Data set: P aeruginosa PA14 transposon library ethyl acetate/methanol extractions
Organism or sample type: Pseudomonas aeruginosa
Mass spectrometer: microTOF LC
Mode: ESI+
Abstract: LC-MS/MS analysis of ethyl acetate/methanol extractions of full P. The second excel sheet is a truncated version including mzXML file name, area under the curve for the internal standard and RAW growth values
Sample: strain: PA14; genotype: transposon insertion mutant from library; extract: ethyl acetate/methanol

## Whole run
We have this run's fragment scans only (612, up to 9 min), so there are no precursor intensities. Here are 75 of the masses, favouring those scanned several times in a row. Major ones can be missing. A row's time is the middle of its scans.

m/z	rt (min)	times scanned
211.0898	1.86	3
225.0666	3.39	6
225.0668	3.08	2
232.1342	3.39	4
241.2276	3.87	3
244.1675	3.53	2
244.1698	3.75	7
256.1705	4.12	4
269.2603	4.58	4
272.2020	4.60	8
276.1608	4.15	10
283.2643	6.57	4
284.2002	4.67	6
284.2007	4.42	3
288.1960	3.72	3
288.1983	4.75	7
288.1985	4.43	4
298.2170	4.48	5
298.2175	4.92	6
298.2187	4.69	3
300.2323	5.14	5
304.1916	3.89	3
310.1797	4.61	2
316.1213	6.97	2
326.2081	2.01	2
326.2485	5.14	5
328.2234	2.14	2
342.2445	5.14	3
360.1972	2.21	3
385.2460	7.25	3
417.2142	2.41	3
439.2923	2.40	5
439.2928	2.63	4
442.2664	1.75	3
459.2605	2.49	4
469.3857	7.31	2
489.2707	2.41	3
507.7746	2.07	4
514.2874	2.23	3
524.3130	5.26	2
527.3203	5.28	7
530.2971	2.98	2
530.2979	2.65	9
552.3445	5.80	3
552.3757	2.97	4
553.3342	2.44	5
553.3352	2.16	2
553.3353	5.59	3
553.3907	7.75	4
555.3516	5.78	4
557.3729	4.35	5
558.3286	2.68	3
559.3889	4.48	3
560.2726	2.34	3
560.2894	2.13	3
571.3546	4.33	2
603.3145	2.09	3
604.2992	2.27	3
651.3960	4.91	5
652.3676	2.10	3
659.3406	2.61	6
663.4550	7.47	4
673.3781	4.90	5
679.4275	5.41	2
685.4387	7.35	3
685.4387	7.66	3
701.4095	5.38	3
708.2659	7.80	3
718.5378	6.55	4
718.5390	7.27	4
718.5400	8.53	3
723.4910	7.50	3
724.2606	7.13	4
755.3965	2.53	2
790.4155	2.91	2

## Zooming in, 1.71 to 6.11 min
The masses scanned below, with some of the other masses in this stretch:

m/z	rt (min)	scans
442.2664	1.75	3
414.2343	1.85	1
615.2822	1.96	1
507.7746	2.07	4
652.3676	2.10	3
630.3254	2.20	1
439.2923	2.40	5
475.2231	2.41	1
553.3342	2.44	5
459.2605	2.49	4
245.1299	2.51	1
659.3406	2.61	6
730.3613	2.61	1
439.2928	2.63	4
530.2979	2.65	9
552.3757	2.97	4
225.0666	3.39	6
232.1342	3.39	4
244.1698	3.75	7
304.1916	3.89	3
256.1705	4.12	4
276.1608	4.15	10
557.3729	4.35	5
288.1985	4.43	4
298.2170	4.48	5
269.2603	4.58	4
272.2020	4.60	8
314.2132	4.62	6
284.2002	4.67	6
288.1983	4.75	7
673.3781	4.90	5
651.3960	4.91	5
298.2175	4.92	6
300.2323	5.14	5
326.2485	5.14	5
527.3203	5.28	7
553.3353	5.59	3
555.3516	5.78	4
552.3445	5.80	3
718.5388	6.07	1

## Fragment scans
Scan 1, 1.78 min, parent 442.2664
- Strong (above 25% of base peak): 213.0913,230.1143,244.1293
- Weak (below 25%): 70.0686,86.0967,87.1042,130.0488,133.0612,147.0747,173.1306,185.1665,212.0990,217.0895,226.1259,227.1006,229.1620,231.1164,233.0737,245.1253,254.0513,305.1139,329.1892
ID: Ion C20H36N5O6+, likely [M+H]+ of C20H35N5O6; structure open.
Peaks:
  329.1892 = C19H25N2O3+
  245.1253 = C9H17N4O4+
  244.1293 = C10H18N3O4+
  230.1143 = C9H16N3O4+
  226.1259 = C8H20NO6+
  213.0913 = C14H13O2+
  185.1665 = C10H21N2O+
  173.1306 = C13H17+
  133.0612 = C4H9N2O3+
  130.0488 = C5H8NO3+
  86.0967 = C5H12N+
Ranked candidates for C20H35N5O6 [M+H]+:
  CCC(C)C(N)C(=O)NC(C(=O)N1CCCC1C(=O)NC(CC(N)=O)C(=O)O)C(C)C (in silico) 9%
  CC(C)CC(N)C(=O)NC(C(=O)N1CCCC1C(=O)NC(CC(N)=O)C(=O)O)C(C)C (in silico) 6%
  other 85%

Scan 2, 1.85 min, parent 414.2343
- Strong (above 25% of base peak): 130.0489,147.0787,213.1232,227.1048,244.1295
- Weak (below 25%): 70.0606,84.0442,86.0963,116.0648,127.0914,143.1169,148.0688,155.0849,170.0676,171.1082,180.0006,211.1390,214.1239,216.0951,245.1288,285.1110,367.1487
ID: Ion C18H32N5O6+, likely [M+H]+ of C18H31N5O6; structure open. Likely class: Polypeptides.
Peaks:
  244.1295 = C10H18N3O4+
  213.1232 = C10H17N2O3+
  211.1390 = C6H19N4O4+
  155.0849 = C12H11+
  143.1169 = C7H15N2O+
  130.0489 = C5H8NO3+
  86.0963 = C5H12N+
  84.0442 = C4H6NO+
Ranked candidates for C18H31N5O6 [M+H]+:
  CCC(C)C(NC(=O)CN)C(=O)N1CCCC1C(=O)NC(CCC(N)=O)C(=O)O (in silico) 11%
  CC(C)CC(NC(=O)CN)C(=O)N1CCCC1C(=O)NC(CCC(N)=O)C(=O)O (in silico) 10%
  other 79%

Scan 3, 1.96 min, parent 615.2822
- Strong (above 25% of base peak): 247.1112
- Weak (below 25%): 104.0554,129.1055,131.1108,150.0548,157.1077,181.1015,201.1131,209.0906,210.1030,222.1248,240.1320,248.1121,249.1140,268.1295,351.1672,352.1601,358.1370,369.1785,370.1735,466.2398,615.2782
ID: Ion C26H43N6O9S+, likely [M+H]+ of C26H42N6O9S; structure open. Likely class: Polypeptides.
Peaks:
  615.2782 = C26H43N6O9S+ (precursor)
  150.0548 = C8H8NO2+
Ranked candidates for C26H42N6O9S [M+H]+:
  CSCCC(NC(=O)C1CCCN1C(=O)C(CCC(=O)O)NC(=O)C(CCCCN)NC(=O)C1CCC(=O)N1)C(=O)O (in silico) 20%
  other 80%

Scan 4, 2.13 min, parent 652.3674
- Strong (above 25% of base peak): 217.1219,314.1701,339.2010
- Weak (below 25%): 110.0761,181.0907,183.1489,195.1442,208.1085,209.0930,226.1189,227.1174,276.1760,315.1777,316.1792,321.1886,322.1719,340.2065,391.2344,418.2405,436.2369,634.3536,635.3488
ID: Ion C30H50N7O9+, likely [M+H]+ of C30H49N7O9; structure open.
Peaks:
  634.3536 = C30H48N7O8+ (loss of H2O)
  322.1719 = C11H24N5O6+
  227.1174 = C14H15N2O+
  226.1189 = C10H16N3O3+
  209.0930 = C10H13N2O3+
  208.1085 = C10H14N3O2+
  195.1442 = C6H19N4O3+
  183.1489 = C10H19N2O+
Ranked candidates for C30H49N7O9 [M+H]+:
  CC(C)CC(NC(=O)C1CCCN1C(=O)C(N)CCC(N)=O)C(=O)N1CCCC1C(=O)N1CCCC1C(=O)NC(C(=O)O)C(C)O (in silico) 8%
  CCC(C)C(NC(=O)C1CCCN1C(=O)C(N)CCC(N)=O)C(=O)N1CCCC1C(=O)N1CCCC1C(=O)NC(C(=O)O)C(C)O (in silico) 4%
  other 88%

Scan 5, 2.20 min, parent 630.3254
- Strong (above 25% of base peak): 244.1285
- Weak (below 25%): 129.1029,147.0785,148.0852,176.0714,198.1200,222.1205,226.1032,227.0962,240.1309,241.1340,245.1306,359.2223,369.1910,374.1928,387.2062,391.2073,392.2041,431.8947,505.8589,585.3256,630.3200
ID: Ion C30H44N7O8+, likely [M+H]+ of C30H43N7O8; structure open. Likely class: Polypeptides.
Peaks:
  630.3200 = C30H44N7O8+ (precursor)
  241.1340 = C15H17N2O+
  240.1309 = C6H18N5O5+
  227.0962 = C5H15N4O6+
  222.1205 = C6H16N5O4+
  176.0714 = C10H10NO2+
  148.0852 = C8H10N3+
  129.1029 = C6H13N2O+
Ranked candidates for C30H43N7O8 [M+H]+:
  NCCCCC(NC(=O)C1CCC(=O)N1)C(=O)NC(Cc1ccccc1)C(=O)N1CCCC1C(=O)NC(CCC(N)=O)C(=O)O (in silico) 22%
  other 78%

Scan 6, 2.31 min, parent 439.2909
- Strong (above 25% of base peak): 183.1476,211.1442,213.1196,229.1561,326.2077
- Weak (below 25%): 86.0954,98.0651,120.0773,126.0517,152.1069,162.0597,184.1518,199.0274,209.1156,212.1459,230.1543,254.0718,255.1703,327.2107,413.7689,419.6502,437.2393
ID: Ion C22H39N4O5+, likely [M+H]+ of C22H38N4O5; structure open. Likely class: Polypeptides.
Peaks:
  255.1703 = C13H23N2O3+
  230.1543 = C15H20NO+
  213.1196 = C5H17N4O5+
  211.1442 = C11H19N2O2+
  183.1476 = C10H19N2O+
  152.1069 = C9H14NO+
  120.0773 = C3H10N3O2+
  86.0954 = C5H12N+
Ranked candidates for C22H38N4O5 [M+H]+:
  CCC(C)C(N)C(=O)N1CCCC1C(=O)NC(CC(C)C)C(=O)N1CCCC1C(=O)O (in silico) 7%
  CC(C)CC(N)C(=O)N1CCCC1C(=O)NC(CC(C)C)C(=O)N1CCCC1C(=O)O (in silico) 6%
  CCC(C)C(NC(=O)C1CCCN1C(=O)C(N)CC(C)C)C(=O)N1CCCC1C(=O)O (in silico) 4%
  other 83%

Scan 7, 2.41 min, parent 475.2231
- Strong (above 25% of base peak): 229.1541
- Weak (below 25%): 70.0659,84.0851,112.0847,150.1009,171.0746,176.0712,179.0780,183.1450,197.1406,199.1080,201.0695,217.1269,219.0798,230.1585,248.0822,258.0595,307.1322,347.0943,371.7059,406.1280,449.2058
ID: Ion C20H35N4O7S+, likely [M+H]+ of C20H34N4O7S; structure open.
Peaks:
  347.0943 = C13H19N2O7S+
  229.1541 = C11H21N2O3+
  171.0746 = C7H11N2O3+
  70.0659 = C4H8N+
Ranked candidates for C20H34N4O7S [M+H]+:
  CCC(C)C(NC(=O)C1CCCN1C(=O)C(CCSC)NC(=O)C(N)CC(=O)O)C(=O)O (in silico) 10%
  CSCCC(NC(=O)C(N)CC(=O)O)C(=O)N1CCCC1C(=O)NC(CC(C)C)C(=O)O (in silico) 4%
  other 86%

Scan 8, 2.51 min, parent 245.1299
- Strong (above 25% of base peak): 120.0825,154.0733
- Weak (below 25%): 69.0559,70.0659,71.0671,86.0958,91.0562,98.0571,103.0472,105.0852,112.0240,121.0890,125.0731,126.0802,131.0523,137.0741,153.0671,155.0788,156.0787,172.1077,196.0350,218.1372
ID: [M+H]+ of C14H16N2O2: cyclo(L-Phe-D-Pro), O=C1NC(Cc2ccccc2)C(=O)N2CCCC12, or an isomer much like it. Likely class: Carboxylic acids and derivatives.
Peaks:
  153.0671 = C7H9N2O2+ (loss of C7H8)
  120.0825 = C8H10N+
  86.0958 = C5H12N+
  70.0659 = C4H8N+
Ranked candidates:
  cyclo(L-Phe-D-Pro), O=C1NC(Cc2ccccc2)C(=O)N2CCCC12 as [M+H]+ 42%
  Prolylyphenylalanine, O=C(O)C(Cc1ccccc1)NC(=O)C1CCCN1 as [M+H-H2O]+ 3%
  other 55%

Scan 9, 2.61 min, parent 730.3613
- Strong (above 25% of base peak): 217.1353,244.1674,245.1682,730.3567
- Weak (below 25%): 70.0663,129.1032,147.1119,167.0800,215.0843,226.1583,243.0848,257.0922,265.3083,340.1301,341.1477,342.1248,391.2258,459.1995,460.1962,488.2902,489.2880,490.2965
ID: Ion C35H52N7O8S+, likely [M+H]+ of C35H51N7O8S; structure open.
Peaks:
  730.3567 = C35H52N7O8S+ (precursor)
  226.1583 = C16H20N+
  147.1119 = C6H15N2O2+
  70.0663 = C4H8N+
Ranked candidates for C35H51N7O8S [M+H]+:
  CSCCC(NC(=O)C1CCC(=O)N1)C(=O)N1CCCC1C(=O)NC(Cc1ccccc1)C(=O)N1CCCC1C(=O)NC(CCCCN)C(=O)O (in silico) 23%
  other 77%

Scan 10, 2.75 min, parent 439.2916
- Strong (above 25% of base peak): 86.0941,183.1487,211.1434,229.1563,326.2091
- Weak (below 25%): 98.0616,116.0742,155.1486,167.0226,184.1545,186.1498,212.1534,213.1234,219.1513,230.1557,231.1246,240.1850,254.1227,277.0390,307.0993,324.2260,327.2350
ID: Ion C22H39N4O5+, likely [M+H]+ of C22H38N4O5; structure open. Likely class: Polypeptides.
Peaks:
  324.2260 = C17H30N3O3+
  230.1557 = C15H20NO+
  219.1513 = C13H19N2O+
  213.1234 = C10H17N2O3+
  211.1434 = C11H19N2O2+
  186.1498 = C10H20NO2+
  183.1487 = C10H19N2O+
  98.0616 = C5H8NO+
Ranked candidates for C22H38N4O5 [M+H]+:
  CCC(C)C(N)C(=O)N1CCCC1C(=O)NC(CC(C)C)C(=O)N1CCCC1C(=O)O (in silico) 7%
  CC(C)CC(N)C(=O)N1CCCC1C(=O)NC(CC(C)C)C(=O)N1CCCC1C(=O)O (in silico) 6%
  CCC(C)C(NC(=O)C1CCCN1C(=O)C(N)CC(C)C)C(=O)N1CCCC1C(=O)O (in silico) 4%
  other 83%

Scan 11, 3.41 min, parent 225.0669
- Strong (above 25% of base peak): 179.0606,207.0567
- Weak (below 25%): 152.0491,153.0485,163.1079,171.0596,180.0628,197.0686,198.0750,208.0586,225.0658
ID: phenazine-1-carboxylic acid, O=C(O)c1cccc2nc3ccccc3nc12; C13H8N2O2, [M+H]+. No standard was run. Likely class: Diazanaphthalenes.
Peaks:
  225.0658 = C13H9N2O2+ (precursor)
  207.0567 = C13H7N2O+ (loss of H2O)
  197.0686 = C12H9N2O+ (loss of CO)
  179.0606 = C12H7N2+ (loss of CH2O2)
  152.0491 = C11H6N+ (loss of C2H3NO2)
Ranked candidates for C13H8N2O2 [M+H]+:
  phenazine-1-carboxylic acid, O=C(O)c1cccc2nc3ccccc3nc12 95%
  other 5%

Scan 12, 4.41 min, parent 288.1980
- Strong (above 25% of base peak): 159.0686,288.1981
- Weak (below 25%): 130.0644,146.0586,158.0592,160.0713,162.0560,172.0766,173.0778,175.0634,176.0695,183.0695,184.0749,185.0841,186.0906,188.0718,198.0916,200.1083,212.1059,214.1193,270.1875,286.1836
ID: The ion is C18H26NO2+.
Peaks:
  288.1981 = C18H26NO2+ (precursor)
  270.1875 = C18H24NO+ (loss of H2O)
  200.1083 = C13H14NO+ (loss of C5H12O)
  188.0718 = C11H10NO2+
  186.0906 = C12H12NO+
  172.0766 = C11H10NO+
  162.0560 = C9H8NO2+
  158.0592 = C10H8NO+
  130.0644 = C9H8N+

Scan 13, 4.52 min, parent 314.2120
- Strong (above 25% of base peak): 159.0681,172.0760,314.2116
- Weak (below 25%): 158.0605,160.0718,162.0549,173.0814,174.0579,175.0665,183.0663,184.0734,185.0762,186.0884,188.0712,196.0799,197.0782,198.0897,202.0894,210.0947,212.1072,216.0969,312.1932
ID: Ion C20H28NO2+, likely [M+H]+ of C20H27NO2; structure open. Likely class: Quinolines and derivatives.
Peaks:
  314.2116 = C20H28NO2+ (precursor)
  212.1072 = C14H14NO+
  198.0897 = C13H12NO+
  188.0712 = C11H10NO2+
  172.0760 = C11H10NO+
  162.0549 = C9H8NO2+
  158.0605 = C10H8NO+
Ranked candidates for C20H27NO2 [M+H]+:
  CCCCCCCCCC=Cc1cc(=O)c2ccccc2n1O (in silico) 14%
  other 86%

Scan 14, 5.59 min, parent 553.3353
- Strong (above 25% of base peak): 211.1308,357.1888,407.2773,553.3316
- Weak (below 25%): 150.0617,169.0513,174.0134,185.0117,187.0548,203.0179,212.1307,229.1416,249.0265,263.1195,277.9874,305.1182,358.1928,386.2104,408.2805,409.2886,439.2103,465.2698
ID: Ion C28H50NaO9+, likely [M+Na]+ of C28H50O9; structure open. Likely class: Fatty Acyls.
Peaks:
  553.3316 = C28H50NaO9+ (precursor)
  409.2886 = C22H42NaO5+
  407.2773 = C22H40NaO5+
  305.1182 = C11H22NaO8+
  249.0265 = C8H9O9+
  169.0513 = C8H9O4+
Ranked candidates for C28H50O9 [M+Na]+:
  CCCCCCC=CCC(CC(=O)OC(CCCCCCC)CC(=O)O)OC1OC(C)C(O)C(O)C1O 12%
  CCCCCCCC=CC(CC(=O)O)OC(=O)CC(CCCCCCC)OC1OC(C)C(O)C(O)C1O (in silico) 11%
  other 77%

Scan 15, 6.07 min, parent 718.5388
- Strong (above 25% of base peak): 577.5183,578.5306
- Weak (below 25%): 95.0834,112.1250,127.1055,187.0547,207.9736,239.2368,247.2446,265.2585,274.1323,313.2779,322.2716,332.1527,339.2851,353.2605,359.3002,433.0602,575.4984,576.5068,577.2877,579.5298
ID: Ion C39H77NO8P+, likely [M+H]+ of C39H76NO8P; structure open. Likely class: Glycerophospholipids.
Peaks:
  578.5306 = C33H73NO4P+
  577.5183 = C37H69O4+
  576.5068 = C33H71NO4P+
  322.2716 = C20H36NO2+
  247.2446 = C18H31+
  239.2368 = C16H31O+

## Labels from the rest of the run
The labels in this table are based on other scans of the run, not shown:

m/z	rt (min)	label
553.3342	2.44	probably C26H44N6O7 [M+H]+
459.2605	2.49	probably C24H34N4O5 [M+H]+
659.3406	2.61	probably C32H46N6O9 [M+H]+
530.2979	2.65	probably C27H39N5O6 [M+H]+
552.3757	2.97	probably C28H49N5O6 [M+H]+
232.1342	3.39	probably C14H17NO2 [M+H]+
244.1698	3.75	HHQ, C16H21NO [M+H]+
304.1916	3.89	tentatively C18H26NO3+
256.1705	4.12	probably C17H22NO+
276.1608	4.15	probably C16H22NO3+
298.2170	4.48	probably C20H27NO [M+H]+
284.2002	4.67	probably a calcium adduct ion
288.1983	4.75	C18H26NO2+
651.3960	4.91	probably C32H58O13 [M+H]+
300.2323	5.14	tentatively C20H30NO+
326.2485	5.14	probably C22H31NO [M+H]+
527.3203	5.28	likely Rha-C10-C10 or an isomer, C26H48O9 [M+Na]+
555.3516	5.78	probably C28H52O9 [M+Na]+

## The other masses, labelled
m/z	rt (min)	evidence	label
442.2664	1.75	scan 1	probably C20H35N5O6 [M+H]+
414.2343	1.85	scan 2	probably C18H31N5O6 [M+H]+
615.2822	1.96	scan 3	probably C26H42N6O9S [M+H]+
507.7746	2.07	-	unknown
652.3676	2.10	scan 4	probably C30H49N7O9 [M+H]+
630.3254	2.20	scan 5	probably C30H43N7O8 [M+H]+
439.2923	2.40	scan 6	probably C22H38N4O5 [M+H]+
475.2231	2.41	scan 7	probably C20H34N4O7S [M+H]+
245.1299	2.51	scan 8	cyclo(L-Phe-D-Pro) or an isomer, C14H16N2O2 [M+H]+
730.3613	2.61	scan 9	probably C35H51N7O8S [M+H]+
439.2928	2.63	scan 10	probably C22H38N4O5 [M+H]+
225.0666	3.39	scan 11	phenazine-1-carboxylic acid, C13H8N2O2 [M+H]+
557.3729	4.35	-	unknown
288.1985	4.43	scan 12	C18H26NO2+
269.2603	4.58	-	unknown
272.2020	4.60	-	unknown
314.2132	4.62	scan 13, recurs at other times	probably C20H27NO2 [M+H]+ (perhaps background, or a peak's tail)
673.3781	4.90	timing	probably [M+Na]+ of the molecule that gives 651.3960 (C32H58O13)
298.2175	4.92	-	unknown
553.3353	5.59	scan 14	probably C28H50O9 [M+Na]+
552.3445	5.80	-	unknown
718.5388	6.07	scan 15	probably C39H76NO8P [M+H]+

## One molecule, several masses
- At 4.91 min, 2 masses probably come from one molecule, C32H58O13: 651.3960 [M+H]+ and 673.3781 [M+Na]+.